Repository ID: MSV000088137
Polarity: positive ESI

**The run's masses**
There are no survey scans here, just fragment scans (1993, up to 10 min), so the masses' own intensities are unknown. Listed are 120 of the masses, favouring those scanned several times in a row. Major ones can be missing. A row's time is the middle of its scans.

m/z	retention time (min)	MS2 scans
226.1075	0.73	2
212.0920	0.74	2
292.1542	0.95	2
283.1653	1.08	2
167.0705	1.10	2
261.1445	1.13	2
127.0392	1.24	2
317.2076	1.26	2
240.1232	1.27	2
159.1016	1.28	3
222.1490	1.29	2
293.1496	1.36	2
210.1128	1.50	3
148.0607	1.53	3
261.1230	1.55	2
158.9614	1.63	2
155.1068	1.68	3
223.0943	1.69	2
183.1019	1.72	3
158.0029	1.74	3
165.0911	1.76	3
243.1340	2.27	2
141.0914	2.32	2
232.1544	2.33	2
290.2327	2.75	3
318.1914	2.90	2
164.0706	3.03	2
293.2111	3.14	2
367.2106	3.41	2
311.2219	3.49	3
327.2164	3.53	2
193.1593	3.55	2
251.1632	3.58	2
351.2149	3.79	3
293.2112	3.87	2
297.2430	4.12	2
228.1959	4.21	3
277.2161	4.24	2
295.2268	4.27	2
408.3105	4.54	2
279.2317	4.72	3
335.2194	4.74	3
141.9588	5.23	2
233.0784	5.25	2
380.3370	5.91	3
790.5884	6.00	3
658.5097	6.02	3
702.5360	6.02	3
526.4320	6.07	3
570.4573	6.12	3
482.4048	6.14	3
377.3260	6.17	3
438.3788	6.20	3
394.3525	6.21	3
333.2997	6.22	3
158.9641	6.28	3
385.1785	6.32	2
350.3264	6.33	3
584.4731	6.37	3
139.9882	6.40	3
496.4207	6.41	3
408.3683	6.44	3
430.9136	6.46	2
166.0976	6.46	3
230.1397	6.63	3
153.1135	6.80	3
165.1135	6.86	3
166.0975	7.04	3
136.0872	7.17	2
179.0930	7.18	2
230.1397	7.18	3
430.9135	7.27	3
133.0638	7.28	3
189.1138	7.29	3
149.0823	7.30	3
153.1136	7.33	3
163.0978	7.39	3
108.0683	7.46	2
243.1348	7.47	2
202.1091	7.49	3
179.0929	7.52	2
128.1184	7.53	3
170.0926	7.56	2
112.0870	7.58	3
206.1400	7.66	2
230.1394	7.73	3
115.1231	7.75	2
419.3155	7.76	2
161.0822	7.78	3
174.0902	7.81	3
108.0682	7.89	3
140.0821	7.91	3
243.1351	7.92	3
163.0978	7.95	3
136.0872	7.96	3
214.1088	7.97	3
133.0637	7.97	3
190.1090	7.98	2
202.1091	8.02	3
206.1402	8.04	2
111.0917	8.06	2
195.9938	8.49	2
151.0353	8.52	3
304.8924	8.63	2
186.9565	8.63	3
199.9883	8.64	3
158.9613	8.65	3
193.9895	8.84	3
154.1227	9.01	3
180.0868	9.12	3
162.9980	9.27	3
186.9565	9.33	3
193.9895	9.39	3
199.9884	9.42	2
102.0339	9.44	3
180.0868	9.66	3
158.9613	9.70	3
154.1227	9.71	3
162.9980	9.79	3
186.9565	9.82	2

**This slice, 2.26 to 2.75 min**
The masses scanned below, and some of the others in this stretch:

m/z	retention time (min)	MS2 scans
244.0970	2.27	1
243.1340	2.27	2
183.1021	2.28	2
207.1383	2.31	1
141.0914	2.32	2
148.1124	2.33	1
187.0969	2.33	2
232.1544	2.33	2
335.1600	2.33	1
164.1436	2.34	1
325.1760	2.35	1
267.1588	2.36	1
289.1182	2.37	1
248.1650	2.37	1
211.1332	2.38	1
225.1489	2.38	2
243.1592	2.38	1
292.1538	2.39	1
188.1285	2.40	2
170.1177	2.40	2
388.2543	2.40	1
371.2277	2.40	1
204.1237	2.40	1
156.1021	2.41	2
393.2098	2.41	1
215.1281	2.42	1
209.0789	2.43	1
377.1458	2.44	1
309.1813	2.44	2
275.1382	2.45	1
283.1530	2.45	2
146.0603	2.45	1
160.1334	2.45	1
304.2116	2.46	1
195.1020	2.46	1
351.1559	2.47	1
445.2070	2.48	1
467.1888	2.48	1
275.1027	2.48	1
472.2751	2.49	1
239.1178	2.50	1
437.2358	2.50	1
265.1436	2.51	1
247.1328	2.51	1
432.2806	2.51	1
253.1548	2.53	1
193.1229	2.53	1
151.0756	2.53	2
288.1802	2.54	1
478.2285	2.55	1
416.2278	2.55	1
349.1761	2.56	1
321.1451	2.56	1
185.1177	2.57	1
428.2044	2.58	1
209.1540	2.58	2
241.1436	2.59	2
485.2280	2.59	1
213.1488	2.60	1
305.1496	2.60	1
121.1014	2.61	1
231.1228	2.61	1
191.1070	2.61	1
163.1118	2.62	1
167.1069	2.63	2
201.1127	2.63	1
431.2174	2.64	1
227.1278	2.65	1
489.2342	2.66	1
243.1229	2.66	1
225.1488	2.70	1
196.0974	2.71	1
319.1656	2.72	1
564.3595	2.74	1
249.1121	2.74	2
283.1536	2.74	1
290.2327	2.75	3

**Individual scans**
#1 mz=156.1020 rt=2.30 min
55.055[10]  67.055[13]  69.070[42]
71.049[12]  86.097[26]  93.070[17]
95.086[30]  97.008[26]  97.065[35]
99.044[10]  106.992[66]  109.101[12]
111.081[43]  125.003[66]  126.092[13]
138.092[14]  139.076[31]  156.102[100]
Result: Ion C8H14NO2+, likely [M+H]+ of C8H13NO2; structure open.
Assigned peaks:
156.102: C8H14NO2+ (precursor)
139.076: C8H11O2+ (loss of NH3)
138.092: C8H12NO+ (loss of H2O)
126.092: C7H12NO+ (loss of CH2O)
111.081: C7H11O+ (loss of CH3NO)
99.044: C5H7O2+ (loss of C3H7N)
97.065: C6H9O+ (loss of C2H5NO)
95.086: C7H11+ (loss of CH3NO2)
93.070: C7H9+ (loss of CH5NO2)
86.097: C5H12N+ (loss of C3H2O2)
71.049: C4H7O+ (loss of C4H7NO)
69.070: C5H9+ (loss of C3H5NO2)
67.055: C5H7+ (loss of C3H7NO2)
55.055: C4H7+

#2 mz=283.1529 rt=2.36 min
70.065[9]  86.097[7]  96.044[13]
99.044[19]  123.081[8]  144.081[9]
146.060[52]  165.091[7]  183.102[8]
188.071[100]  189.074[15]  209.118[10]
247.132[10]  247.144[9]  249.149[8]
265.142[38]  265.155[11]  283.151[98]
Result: Best ion formula, uncertain: C13H24NaO5+. This scan alone may not settle the call.

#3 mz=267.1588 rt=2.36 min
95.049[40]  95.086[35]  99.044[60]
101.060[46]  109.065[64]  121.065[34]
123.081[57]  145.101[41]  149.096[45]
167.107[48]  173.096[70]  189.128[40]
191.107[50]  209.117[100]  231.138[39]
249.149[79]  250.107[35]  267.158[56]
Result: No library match. Formula: undetermined. Mass differences fit H2O to 249.149, 2 H2O to 231.138. Fragments with one fitting formula: 149.096 C10H13O+, 145.101 C11H13+, 123.081 C8H11O+, 121.065 C8H9O+, 109.065 C7H9O+, 101.060 C5H9O2+, 99.044 C5H7O2+, 95.086 C7H11+, 95.049 C6H7O+.

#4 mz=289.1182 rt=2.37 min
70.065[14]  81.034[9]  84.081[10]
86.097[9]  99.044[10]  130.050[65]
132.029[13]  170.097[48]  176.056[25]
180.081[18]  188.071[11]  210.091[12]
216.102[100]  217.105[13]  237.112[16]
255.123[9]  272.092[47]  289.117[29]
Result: [M+H]+ of C15H16N2O4; a weak lead is O=C(O)CCC1NC(C(=O)O)Cc2c1[nH]c1ccccc21 or something close to it.
Ranked candidates for C15H16N2O4 [M+H]+:
O=C(O)CCC1NC(C(=O)O)Cc2c1[nH]c1ccccc21, p=0.38
O=C(O)CCC1(C(=O)O)NCCc2c1[nH]c1ccccc21, p=0.04
CC(C(=O)O)C1(C(=O)O)NCCc2c1[nH]c1ccccc21, p=0.03
not listed, p=0.55
Assigned peaks:
289.117: C15H17N2O4+ (precursor)
272.092: C15H14NO4+ (loss of NH3)
216.102: C13H14NO2+ (loss of C2H3NO2)
210.091: C14H12NO+ (loss of CH5NO3)
188.071: C11H10NO2+
180.081: C13H10N+
170.097: C12H12N+
132.029: C4H6NO4+
130.050: C5H8NO3+
99.044: C5H7O2+
86.097: C5H12N+
84.081: C5H10N+
81.034: C5H5O+
70.065: C4H8N+

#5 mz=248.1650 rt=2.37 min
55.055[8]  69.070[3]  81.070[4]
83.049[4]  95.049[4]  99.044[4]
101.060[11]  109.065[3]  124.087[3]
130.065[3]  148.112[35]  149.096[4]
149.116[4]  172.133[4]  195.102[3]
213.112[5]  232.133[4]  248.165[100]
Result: Best ion formula, uncertain: C15H22NO2+.
Assigned peaks:
248.165: C15H22NO2+ (precursor)
232.133: C14H18NO2+ (loss of CH4)
172.133: C9H18NO2+ (loss of C6H4)
149.096: C10H13O+ (loss of C5H9NO)
148.112: C10H14N+
130.065: C9H8N+
109.065: C7H9O+
101.060: C5H9O2+
99.044: C5H7O2+
95.049: C6H7O+
83.049: C5H7O+
81.070: C6H9+
69.070: C5H9+
55.055: C4H7+

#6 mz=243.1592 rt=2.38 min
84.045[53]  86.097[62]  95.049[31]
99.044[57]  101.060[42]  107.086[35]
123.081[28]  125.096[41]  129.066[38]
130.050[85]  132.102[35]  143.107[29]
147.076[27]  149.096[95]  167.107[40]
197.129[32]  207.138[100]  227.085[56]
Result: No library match. Formula: undetermined. Mass differences fit 2 H2O to 207.138. Fragments with one fitting formula: 143.107 C8H15O2+, 125.096 C8H13O+, 123.081 C8H11O+, 107.086 C8H11+, 101.060 C5H9O2+, 99.044 C5H7O2+, 95.049 C6H7O+, 86.097 C5H12N+.

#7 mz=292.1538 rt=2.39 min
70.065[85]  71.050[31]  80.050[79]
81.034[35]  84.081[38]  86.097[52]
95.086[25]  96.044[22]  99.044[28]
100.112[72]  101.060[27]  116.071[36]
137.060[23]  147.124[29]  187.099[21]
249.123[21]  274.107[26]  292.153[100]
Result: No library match. Formula candidates: C16H22NO4+, score 0.41. Fragments with one fitting formula: 147.124 C5H15N4O+, 137.060 C8H9O2+, 116.071 C5H10NO2+, 101.060 C5H9O2+, 100.112 C6H14N+, 99.044 C5H7O2+, 96.044 C5H6NO+, 95.086 C7H11+, 86.097 C5H12N+, 84.081 C5H10N+, 81.034 C5H5O+, 80.050 C5H6N+, 71.050 C4H7O+, 70.065 C4H8N+.

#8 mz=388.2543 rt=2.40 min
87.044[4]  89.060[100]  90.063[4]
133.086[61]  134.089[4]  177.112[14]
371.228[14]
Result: Likely Octaethylene glycol, OCCOCCOCCOCCOCCOCCOCCOCCO (C16H34O9, [M+NH4]+).
Ranked candidates for C16H34O9 [M+NH4]+:
Octaethylene glycol, OCCOCCOCCOCCOCCOCCOCCOCCO, p=0.90
not listed, p=0.10
Assigned peaks:
371.228: C16H35O9+ (loss of NH3)
177.112: C8H17O4+ (piece *CCOCCOCCOCCO)
133.086: C6H13O3+ (piece *CCOCCOCCO)
89.060: C4H9O2+ (piece *CCOCCO)

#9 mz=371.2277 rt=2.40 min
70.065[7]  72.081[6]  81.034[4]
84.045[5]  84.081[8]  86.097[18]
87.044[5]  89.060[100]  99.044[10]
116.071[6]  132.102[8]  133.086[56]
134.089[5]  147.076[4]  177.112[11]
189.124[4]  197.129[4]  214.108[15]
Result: Comes out with scan 8, and together they fit one molecule, C16H34O9, as [M+NH4]+ there and [M+H]+ here. Without that clue: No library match. Formula: undetermined. Fragments with one fitting formula: 133.086 C6H13O3+, 132.102 C6H14NO2+, 116.071 C5H10NO2+, 99.044 C5H7O2+, 89.060 C4H9O2+, 86.097 C5H12N+, 84.081 C5H10N+, 72.081 C4H10N+, 70.065 C4H8N+.

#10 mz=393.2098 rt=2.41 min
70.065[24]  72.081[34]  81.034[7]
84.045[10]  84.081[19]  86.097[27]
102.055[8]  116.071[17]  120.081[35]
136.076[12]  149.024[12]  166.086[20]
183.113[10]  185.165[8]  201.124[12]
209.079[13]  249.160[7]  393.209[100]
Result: Appears at about the same time as scan 8, and together they fit one molecule, C16H34O9, as [M+NH4]+ there and [M+Na]+ here. From this scan alone: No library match. Formula: undetermined. Fragments with one fitting formula: 136.076 C8H10NO+, 120.081 C8H10N+, 116.071 C5H10NO2+, 102.055 C4H8NO2+, 86.097 C5H12N+, 84.081 C5H10N+, 84.045 C4H6NO+, 81.034 C5H5O+, 72.081 C4H10N+, 70.065 C4H8N+.

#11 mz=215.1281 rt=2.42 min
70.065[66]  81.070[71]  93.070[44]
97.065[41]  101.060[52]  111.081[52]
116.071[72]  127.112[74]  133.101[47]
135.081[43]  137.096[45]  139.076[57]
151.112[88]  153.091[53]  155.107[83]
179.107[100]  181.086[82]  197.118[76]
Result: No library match. Formula: undetermined. Mass differences fit H2O to 197.118, 2 H2O to 179.107, C2H4O2 to 155.107, CH2O2 + H2O to 151.112. Fragments with one fitting formula: 155.107 C9H15O2+, 151.112 C10H15O+, 139.076 C8H11O2+, 137.096 C9H13O+, 127.112 C8H15O+, 111.081 C7H11O+, 101.060 C5H9O2+, 97.065 C6H9O+, 93.070 C7H9+, 81.070 C6H9+, 70.065 C4H8N+.

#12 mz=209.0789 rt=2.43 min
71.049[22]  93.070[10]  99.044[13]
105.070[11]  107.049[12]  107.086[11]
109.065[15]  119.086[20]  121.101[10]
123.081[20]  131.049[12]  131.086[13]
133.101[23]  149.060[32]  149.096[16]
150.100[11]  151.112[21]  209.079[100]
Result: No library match. Formula: undetermined. Fragments with one fitting formula: 123.081 C8H11O+, 109.065 C7H9O+, 107.086 C8H11+, 107.049 C7H7O+, 99.044 C5H7O2+, 93.070 C7H9+, 71.049 C4H7O+.

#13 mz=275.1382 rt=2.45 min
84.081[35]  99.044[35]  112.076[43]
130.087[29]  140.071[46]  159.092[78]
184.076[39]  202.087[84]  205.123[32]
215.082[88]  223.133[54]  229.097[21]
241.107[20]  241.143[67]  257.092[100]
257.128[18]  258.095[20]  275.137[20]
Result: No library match. Formula: undetermined. Mass differences fit H2O to 257.128, C2H6O to 229.097, C3H9NO2 to 184.076. Fragments with one fitting formula: 159.092 C10H11N2+, 140.071 C7H10NO2+, 130.087 C6H12NO2+, 112.076 C6H10NO+, 99.044 C5H7O2+, 84.081 C5H10N+.

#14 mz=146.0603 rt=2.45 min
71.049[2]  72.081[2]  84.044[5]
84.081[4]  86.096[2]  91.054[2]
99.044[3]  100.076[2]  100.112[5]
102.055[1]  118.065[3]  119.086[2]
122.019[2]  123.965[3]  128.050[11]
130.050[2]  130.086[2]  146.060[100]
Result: Best ion formula, uncertain: C9H8NO+.

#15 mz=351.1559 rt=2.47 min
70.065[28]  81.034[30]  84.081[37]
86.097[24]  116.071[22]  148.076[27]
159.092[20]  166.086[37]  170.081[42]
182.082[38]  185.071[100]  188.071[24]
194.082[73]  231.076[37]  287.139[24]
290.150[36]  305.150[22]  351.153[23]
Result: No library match. Formula candidates: C17H23N2O6+, score 0.75. Top candidate: [M+H]+ of C17H22N2O6. Under C17H23N2O6+: assigned product ions: 305.150 C16H21N2O4+, 287.139 C16H19N2O3+, 231.076 C12H11N2O3+, 194.082 C10H12NO3+, 188.071 C11H10NO2+, 185.071 C11H9N2O+, 182.082 C9H12NO3+, 170.081 C8H12NO3+, 166.086 C9H12NO2+, 159.092 C10H11N2+, 148.076 C9H10NO+, 116.071 C5H10NO2+, 86.097 C5H12N+, 84.081 C5H10N+, 81.034 C5H5O+, 70.065 C4H8N+. Mass differences fit CH2O2 to 305.150, CH2O2 + H2O to 287.139, C8H13NO5 to 148.076.

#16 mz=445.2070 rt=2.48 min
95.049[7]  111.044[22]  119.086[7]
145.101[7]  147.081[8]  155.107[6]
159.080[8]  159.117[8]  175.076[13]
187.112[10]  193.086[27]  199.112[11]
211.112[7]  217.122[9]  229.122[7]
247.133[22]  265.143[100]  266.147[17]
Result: C21H32O10, [M+H]+, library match (level 2). SMILES CC(C=CC1(O)C2(C)COC1(C)CC(OC1OC(CO)C(O)C(O)C1O)C2)=CC(=O)O Regioisomers cannot be ruled out by MS2.
Assigned peaks:
265.143: C15H21O4+
247.133: C15H19O3+
229.122: C15H17O2+
217.122: C14H17O2+
211.112: C15H15O+
199.112: C14H15O+
193.086: C11H13O3+
187.112: C13H15O+
175.076: C11H11O2+
159.117: C12H15+
159.080: C11H11O+
147.081: C10H11O+
145.101: C11H13+
119.086: C9H11+
111.044: C6H7O2+
95.049: C6H7O+

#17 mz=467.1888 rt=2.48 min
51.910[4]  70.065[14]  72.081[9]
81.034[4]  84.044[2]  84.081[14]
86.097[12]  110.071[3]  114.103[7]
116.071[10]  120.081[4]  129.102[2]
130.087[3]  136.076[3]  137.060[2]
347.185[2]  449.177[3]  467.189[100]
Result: Elutes with scan 16, and the two masses fit one molecule, C21H32O10, as [M+H]+ there and [M+Na]+ here. Going by this scan only: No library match. Formula candidates: C19H27N6O8+, score 0.41. Fragments with one fitting formula: 136.076 C8H10NO+, 130.087 C6H12NO2+, 129.102 C6H13N2O+, 120.081 C8H10N+, 116.071 C5H10NO2+, 114.103 C5H12N3+, 110.071 C5H8N3+, 86.097 C5H12N+, 84.081 C5H10N+, 84.044 C4H6NO+, 81.034 C5H5O+, 72.081 C4H10N+, 70.065 C4H8N+.

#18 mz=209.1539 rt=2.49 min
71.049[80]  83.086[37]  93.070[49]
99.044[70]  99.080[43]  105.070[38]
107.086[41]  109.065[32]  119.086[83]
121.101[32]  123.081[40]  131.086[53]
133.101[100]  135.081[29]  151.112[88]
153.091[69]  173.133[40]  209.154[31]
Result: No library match. Formula: undetermined. Mass differences fit 2 H2O to 173.133, C4H8 to 153.091. Fragments with one fitting formula: 151.112 C10H15O+, 135.081 C9H11O+, 133.101 C10H13+, 123.081 C8H11O+, 121.101 C9H13+, 119.086 C9H11+, 109.065 C7H9O+, 107.086 C8H11+, 105.070 C8H9+, 99.080 C6H11O+, 99.044 C5H7O2+, 93.070 C7H9+, 83.086 C6H11+, 71.049 C4H7O+.

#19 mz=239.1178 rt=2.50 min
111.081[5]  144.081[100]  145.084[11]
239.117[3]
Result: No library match. Formula candidates: C15H15N2O+, score 0.90. Top candidate: [M+H]+ of C15H14N2O. Under C15H15N2O+: fragment formulas: 144.081 C10H10N+, 111.081 C7H11O+.

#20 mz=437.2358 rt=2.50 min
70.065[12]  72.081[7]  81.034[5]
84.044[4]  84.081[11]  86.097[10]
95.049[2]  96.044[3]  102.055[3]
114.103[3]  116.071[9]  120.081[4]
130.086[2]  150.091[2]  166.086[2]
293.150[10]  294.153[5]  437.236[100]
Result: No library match. Formula candidates: C16H33N6O8+, score 0.16. Fragments with one fitting formula: 150.091 C9H12NO+, 130.086 C6H12NO2+, 120.081 C8H10N+, 116.071 C5H10NO2+, 114.103 C5H12N3+, 102.055 C4H8NO2+, 96.044 C5H6NO+, 95.049 C6H7O+, 86.097 C5H12N+, 84.081 C5H10N+, 84.044 C4H6NO+, 81.034 C5H5O+, 72.081 C4H10N+, 70.065 C4H8N+.

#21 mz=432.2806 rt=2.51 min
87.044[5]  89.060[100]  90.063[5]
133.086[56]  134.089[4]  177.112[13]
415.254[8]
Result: Likely Nonaethylene glycol, OCCOCCOCCOCCOCCOCCOCCOCCOCCO (C18H38O10, [M+NH4]+).
Ranked candidates for C18H38O10 [M+NH4]+:
Nonaethylene glycol, OCCOCCOCCOCCOCCOCCOCCOCCOCCO, p=0.88
not listed, p=0.12
Assigned peaks:
415.254: C18H39O10+ (loss of NH3)
177.112: C8H17O4+ (piece *CCOCCOCCOCCO)
133.086: C6H13O3+ (piece *CCOCCOCCO)
89.060: C4H9O2+ (piece *CCOCCO)
87.044: C4H7O2+

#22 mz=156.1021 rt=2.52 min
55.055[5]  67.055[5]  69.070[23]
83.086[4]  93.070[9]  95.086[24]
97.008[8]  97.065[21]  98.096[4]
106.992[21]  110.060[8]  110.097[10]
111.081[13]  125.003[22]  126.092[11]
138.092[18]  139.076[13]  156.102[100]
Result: Ion C8H14NO2+, likely [M+H]+ of C8H13NO2; structure open.
Assigned peaks:
156.102: C8H14NO2+ (precursor)
139.076: C8H11O2+ (loss of NH3)
138.092: C8H12NO+ (loss of H2O)
126.092: C7H12NO+ (loss of CH2O)
111.081: C7H11O+ (loss of CH3NO)
110.097: C7H12N+ (loss of CH2O2)
110.060: C6H8NO+ (loss of C2H6O)
98.096: C6H12N+ (loss of C2H2O2)
97.065: C6H9O+ (loss of C2H5NO)
95.086: C7H11+ (loss of CH3NO2)
93.070: C7H9+ (loss of CH5NO2)
83.086: C6H11+ (loss of C2H3NO2)
69.070: C5H9+ (loss of C3H5NO2)
67.055: C5H7+ (loss of C3H7NO2)
55.055: C4H7+

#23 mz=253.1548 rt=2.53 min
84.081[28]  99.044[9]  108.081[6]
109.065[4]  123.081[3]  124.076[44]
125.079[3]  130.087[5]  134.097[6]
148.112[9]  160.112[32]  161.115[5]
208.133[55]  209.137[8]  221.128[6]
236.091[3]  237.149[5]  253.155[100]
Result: Best ion formula, uncertain: C13H21N2O3+.
Assigned peaks:
253.155: C13H21N2O3+ (precursor)
221.128: C12H17N2O2+ (loss of CH4O)
208.133: C12H18NO2+ (loss of CH3NO)
160.112: C11H14N+ (loss of C2H7NO3)
148.112: C10H14N+
134.097: C9H12N+
130.087: C6H12NO2+
124.076: C7H10NO+
123.081: C8H11O+
109.065: C7H9O+
108.081: C7H10N+
99.044: C5H7O2+
84.081: C5H10N+

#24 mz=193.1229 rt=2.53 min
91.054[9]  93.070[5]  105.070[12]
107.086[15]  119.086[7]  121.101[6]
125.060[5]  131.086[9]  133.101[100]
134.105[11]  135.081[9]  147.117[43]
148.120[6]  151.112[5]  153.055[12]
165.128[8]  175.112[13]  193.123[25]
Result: [M+H-H2O]+ of C12H18O3; probably Jasmonic acid, CCC=CCC1C(=O)CCC1CC(=O)O or a near isomer.
Ranked candidates for C12H18O3 [M+H-H2O]+:
Jasmonic acid, CCC=CCC1C(=O)CCC1CC(=O)O, p=0.37
not listed, p=0.63
Assigned peaks:
193.123: C12H17O2+ (precursor)
175.112: C12H15O+ (loss of H2O)
165.128: C11H17O+ (loss of CO)
151.112: C10H15O+ (loss of C2H2O)
147.117: C11H15+ (loss of CH2O2)
135.081: C9H11O+ (loss of C3H6O)
133.101: C10H13+ (loss of C2H4O2)
131.086: C10H11+ (loss of C2H6O2)
125.060: C7H9O2+ (loss of C5H8)
121.101: C9H13+ (loss of C3H4O2)
119.086: C9H11+ (loss of C3H6O2)
107.086: C8H11+ (loss of C4H6O2)
105.070: C8H9+ (loss of C4H8O2)
93.070: C7H9+
91.054: C7H7+

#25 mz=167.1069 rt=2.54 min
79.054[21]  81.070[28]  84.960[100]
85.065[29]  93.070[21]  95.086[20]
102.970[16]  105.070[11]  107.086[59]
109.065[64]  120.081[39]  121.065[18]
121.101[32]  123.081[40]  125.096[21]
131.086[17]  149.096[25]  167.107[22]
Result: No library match. Formula: undetermined. Mass differences fit H2O to 149.096, C2H2O to 125.096, CH2O2 to 121.101, C2H4O2 to 107.086. Fragments with one fitting formula: 149.096 C10H13O+, 125.096 C8H13O+, 123.081 C8H11O+, 121.101 C9H13+, 121.065 C8H9O+, 120.081 C8H10N+, 109.065 C7H9O+, 107.086 C8H11+, 105.070 C8H9+, 95.086 C7H11+, 93.070 C7H9+, 85.065 C5H9O+, 81.070 C6H9+, 79.054 C6H7+.

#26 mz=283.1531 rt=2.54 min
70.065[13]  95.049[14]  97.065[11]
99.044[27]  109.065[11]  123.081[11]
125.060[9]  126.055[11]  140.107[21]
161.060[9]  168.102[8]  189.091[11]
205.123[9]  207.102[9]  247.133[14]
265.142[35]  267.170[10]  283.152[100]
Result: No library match. Formula: undetermined. Mass differences fit H2O to 265.142, 2 H2O to 247.133. Fragments with one fitting formula: 140.107 C8H14NO+, 125.060 C7H9O2+, 123.081 C8H11O+, 109.065 C7H9O+, 99.044 C5H7O2+, 97.065 C6H9O+, 95.049 C6H7O+, 70.065 C4H8N+.

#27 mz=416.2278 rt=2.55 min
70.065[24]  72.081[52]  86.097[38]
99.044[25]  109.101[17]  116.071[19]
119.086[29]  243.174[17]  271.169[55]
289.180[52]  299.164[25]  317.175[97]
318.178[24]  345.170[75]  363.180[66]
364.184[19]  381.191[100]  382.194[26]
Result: The ion is C20H34NO8+.
Assigned peaks:
381.191: C20H29O7+ (loss of H2O + NH3)
363.180: C20H27O6+ (loss of 2 H2O + NH3)
345.170: C20H25O5+
317.175: C19H25O4+
299.164: C19H23O3+
289.180: C18H25O3+
271.169: C18H23O2+
243.174: C17H23O+
119.086: C9H11+
109.101: C8H13+
99.044: C5H7O2+

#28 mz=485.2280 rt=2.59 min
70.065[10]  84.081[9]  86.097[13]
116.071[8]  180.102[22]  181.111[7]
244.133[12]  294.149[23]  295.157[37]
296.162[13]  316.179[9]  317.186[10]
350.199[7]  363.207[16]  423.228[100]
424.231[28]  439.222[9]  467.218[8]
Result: Level 4: C26H33N2O7+.
Assigned peaks:
467.218: C26H31N2O6+ (loss of H2O)
439.222: C25H31N2O5+ (loss of CH2O2)
423.228: C25H31N2O4+ (loss of CH2O3)
363.207: C23H27N2O2+
317.186: C18H25N2O3+
295.157: C19H21NO2+•
294.149: C19H20NO2+
244.133: C15H18NO2+
180.102: C10H14NO2+
116.071: C5H10NO2+
86.097: C5H12N+
84.081: C5H10N+
70.065: C4H8N+

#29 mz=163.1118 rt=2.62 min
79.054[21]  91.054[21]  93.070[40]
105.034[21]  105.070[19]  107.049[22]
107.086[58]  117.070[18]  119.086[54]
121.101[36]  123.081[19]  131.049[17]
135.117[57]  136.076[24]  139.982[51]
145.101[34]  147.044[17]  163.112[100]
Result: The ion is best explained as C11H15O+.
Assigned peaks:
163.112: C11H15O+ (precursor)
145.101: C11H13+ (loss of H2O)
135.117: C10H15+ (loss of CO)
123.081: C8H11O+ (loss of C3H4)
121.101: C9H13+ (loss of C2H2O)
119.086: C9H11+ (loss of C2H4O)
117.070: C9H9+ (loss of C2H6O)
107.086: C8H11+ (loss of C3H4O)
107.049: C7H7O+ (loss of C4H8)
105.070: C8H9+ (loss of C3H6O)
105.034: C7H5O+ (loss of C4H10)
93.070: C7H9+ (loss of C4H6O)
91.054: C7H7+ (loss of C4H8O)
79.054: C6H7+ (loss of C5H8O)

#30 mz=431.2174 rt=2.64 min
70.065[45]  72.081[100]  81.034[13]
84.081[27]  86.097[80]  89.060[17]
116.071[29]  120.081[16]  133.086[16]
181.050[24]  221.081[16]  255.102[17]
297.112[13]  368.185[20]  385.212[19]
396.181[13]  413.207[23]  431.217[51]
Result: Ion C23H31N2O6+, likely [M+H]+ of C23H30N2O6; structure open.
Assigned peaks:
431.217: C23H31N2O6+ (precursor)
413.207: C23H29N2O5+ (loss of H2O)
396.181: C23H26NO5+ (loss of H2O + NH3)
385.212: C22H29N2O4+ (loss of CH2O2)
368.185: C22H26NO4+ (loss of CH5NO2)
297.112: C18H17O4+
255.102: C16H15O3+
221.081: C12H13O4+
181.050: C9H9O4+
120.081: C8H10N+
116.071: C5H10NO2+
86.097: C5H12N+
84.081: C5H10N+
81.034: C5H5O+
72.081: C4H10N+
70.065: C4H8N+

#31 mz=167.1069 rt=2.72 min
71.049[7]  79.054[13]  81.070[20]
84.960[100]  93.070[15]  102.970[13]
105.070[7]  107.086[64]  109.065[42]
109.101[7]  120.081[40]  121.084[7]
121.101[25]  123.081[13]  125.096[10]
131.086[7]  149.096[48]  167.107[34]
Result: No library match. Formula: undetermined. Mass differences fit H2O to 149.096, CH2O2 to 121.101, C2H4O2 to 107.086. Fragments with one fitting formula: 149.096 C10H13O+, 125.096 C8H13O+, 123.081 C8H11O+, 121.101 C9H13+, 120.081 C8H10N+, 109.101 C8H13+, 109.065 C7H9O+, 107.086 C8H11+, 105.070 C8H9+, 93.070 C7H9+, 81.070 C6H9+, 79.054 C6H7+, 71.049 C4H7O+.

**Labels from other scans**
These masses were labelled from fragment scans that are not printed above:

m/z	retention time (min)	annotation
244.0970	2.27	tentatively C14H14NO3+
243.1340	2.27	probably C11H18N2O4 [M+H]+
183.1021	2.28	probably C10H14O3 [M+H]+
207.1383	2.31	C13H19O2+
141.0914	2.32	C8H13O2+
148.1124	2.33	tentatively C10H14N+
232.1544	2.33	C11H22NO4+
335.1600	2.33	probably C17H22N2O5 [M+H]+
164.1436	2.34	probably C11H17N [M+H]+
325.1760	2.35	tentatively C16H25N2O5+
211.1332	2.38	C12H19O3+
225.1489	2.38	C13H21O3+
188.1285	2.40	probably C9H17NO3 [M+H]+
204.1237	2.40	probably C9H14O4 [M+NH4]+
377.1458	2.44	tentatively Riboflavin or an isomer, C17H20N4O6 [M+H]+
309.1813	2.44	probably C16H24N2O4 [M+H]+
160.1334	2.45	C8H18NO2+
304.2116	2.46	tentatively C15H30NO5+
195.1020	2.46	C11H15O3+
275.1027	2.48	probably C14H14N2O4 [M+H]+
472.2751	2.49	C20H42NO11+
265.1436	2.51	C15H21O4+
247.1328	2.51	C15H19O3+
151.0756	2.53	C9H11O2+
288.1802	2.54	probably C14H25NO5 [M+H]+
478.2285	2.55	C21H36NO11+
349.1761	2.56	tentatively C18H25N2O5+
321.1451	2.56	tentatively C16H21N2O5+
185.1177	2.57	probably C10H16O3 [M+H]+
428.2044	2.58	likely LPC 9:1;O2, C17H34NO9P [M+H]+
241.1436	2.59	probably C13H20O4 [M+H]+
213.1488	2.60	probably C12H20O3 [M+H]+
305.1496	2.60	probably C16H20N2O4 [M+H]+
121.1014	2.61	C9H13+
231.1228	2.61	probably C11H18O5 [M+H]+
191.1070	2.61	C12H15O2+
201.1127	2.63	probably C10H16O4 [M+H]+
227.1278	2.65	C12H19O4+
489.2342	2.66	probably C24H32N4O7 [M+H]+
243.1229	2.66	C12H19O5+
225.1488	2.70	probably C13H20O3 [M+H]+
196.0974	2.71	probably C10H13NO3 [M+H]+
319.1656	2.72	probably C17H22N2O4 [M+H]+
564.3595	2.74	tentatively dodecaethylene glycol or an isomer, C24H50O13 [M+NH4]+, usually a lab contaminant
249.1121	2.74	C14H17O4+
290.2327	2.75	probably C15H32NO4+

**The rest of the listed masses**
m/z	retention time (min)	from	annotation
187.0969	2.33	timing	probably [M+H]+ of the molecule that gives 204.1237 (C9H14O4)
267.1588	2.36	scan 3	not assigned
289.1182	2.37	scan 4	tentatively O=C(O)CCC1NC(C(=O)O)Cc2c1[nH]c1ccccc21 or an isomer, C15H16N2O4 [M+H]+
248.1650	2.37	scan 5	tentatively C15H22NO2+
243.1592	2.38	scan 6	not assigned
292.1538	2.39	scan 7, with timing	probably [M+H-NH3]+ of the molecule that gives 309.1813 (C16H24N2O4)
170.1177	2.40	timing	probably [M+H-H2O]+ of the molecule that gives 188.1285 (C9H17NO3)
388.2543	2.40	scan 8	likely Octaethylene glycol, C16H34O9 [M+NH4]+, usually a lab contaminant
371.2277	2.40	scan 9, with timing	probably [M+H]+ of the molecule that gives 388.2543 (likely Octaethylene glycol), usually a lab contaminant
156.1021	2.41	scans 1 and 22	probably C8H13NO2 [M+H]+
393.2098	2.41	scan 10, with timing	probably [M+Na]+ of the molecule that gives 388.2543 (likely Octaethylene glycol), usually a lab contaminant
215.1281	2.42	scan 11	not assigned
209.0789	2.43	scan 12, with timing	probably [M+Na]+ of the molecule that gives 204.1237 (C9H14O4)
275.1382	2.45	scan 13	not assigned
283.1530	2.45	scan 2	tentatively C13H24NaO5+
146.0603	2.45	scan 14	tentatively C9H8NO+
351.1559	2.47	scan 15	not assigned
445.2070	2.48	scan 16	putatively CC(C=CC1(O)C2(C)COC1(C)CC(OC1OC(CO)C(O)C(O)C1O)C2)=CC(=O)O or an isomer, C21H32O10 [M+H]+
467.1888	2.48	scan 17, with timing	probably [M+Na]+ of the molecule that gives 445.2070 (C21H32O10)
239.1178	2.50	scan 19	not assigned
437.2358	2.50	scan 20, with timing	probably [M+Na]+ of the molecule that gives 432.2806 (likely Nonaethylene glycol), usually a lab contaminant
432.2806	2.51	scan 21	likely Nonaethylene glycol, C18H38O10 [M+NH4]+, usually a lab contaminant
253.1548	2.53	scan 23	tentatively C13H21N2O3+
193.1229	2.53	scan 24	likely Jasmonic acid or an isomer, C12H18O3 [M+H-H2O]+
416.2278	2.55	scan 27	C20H34NO8+
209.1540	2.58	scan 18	not assigned
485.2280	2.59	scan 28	C26H33N2O7+
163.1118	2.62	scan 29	C11H15O+
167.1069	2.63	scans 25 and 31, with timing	probably [M+H-H2O]+ of the molecule that gives 185.1177 (C10H16O3)
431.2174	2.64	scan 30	probably C23H30N2O6 [M+H]+
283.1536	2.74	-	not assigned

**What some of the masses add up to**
- At 2.40 min, 2 masses probably come from one molecule, C9H17NO3: 188.1285 [M+H]+ and 170.1177 [M+H-H2O]+.
- At 2.40 min, 3 masses probably come from one molecule, likely Octaethylene glycol (C16H34O9), usually a lab contaminant: 388.2543 [M+NH4]+, 371.2277 [M+H]+ and 393.2098 [M+Na]+.
- At 2.40 min, 3 masses probably come from one molecule, C9H14O4: 204.1237 [M+NH4]+, 187.0969 [M+H]+ and 209.0789 [M+Na]+.
- At 2.44 min, 2 masses probably come from one molecule, C16H24N2O4: 309.1813 [M+H]+ and 292.1538 [M+H-NH3]+.
- At 2.48 min, 2 masses probably come from one molecule, putatively CC(C=CC1(O)C2(C)COC1(C)CC(OC1OC(CO)C(O)C(O)C1O)C2)=CC(=O)O or an isomer (C21H32O10): 445.2070 [M+H]+ and 467.1888 [M+Na]+.
- At 2.51 min, 2 masses probably come from one molecule, likely Nonaethylene glycol (C18H38O10), usually a lab contaminant: 432.2806 [M+NH4]+ and 437.2358 [M+Na]+.
- At 2.57 min, 2 masses probably come from one molecule, C10H16O3: 185.1177 [M+H]+ and 167.1069 [M+H-H2O]+.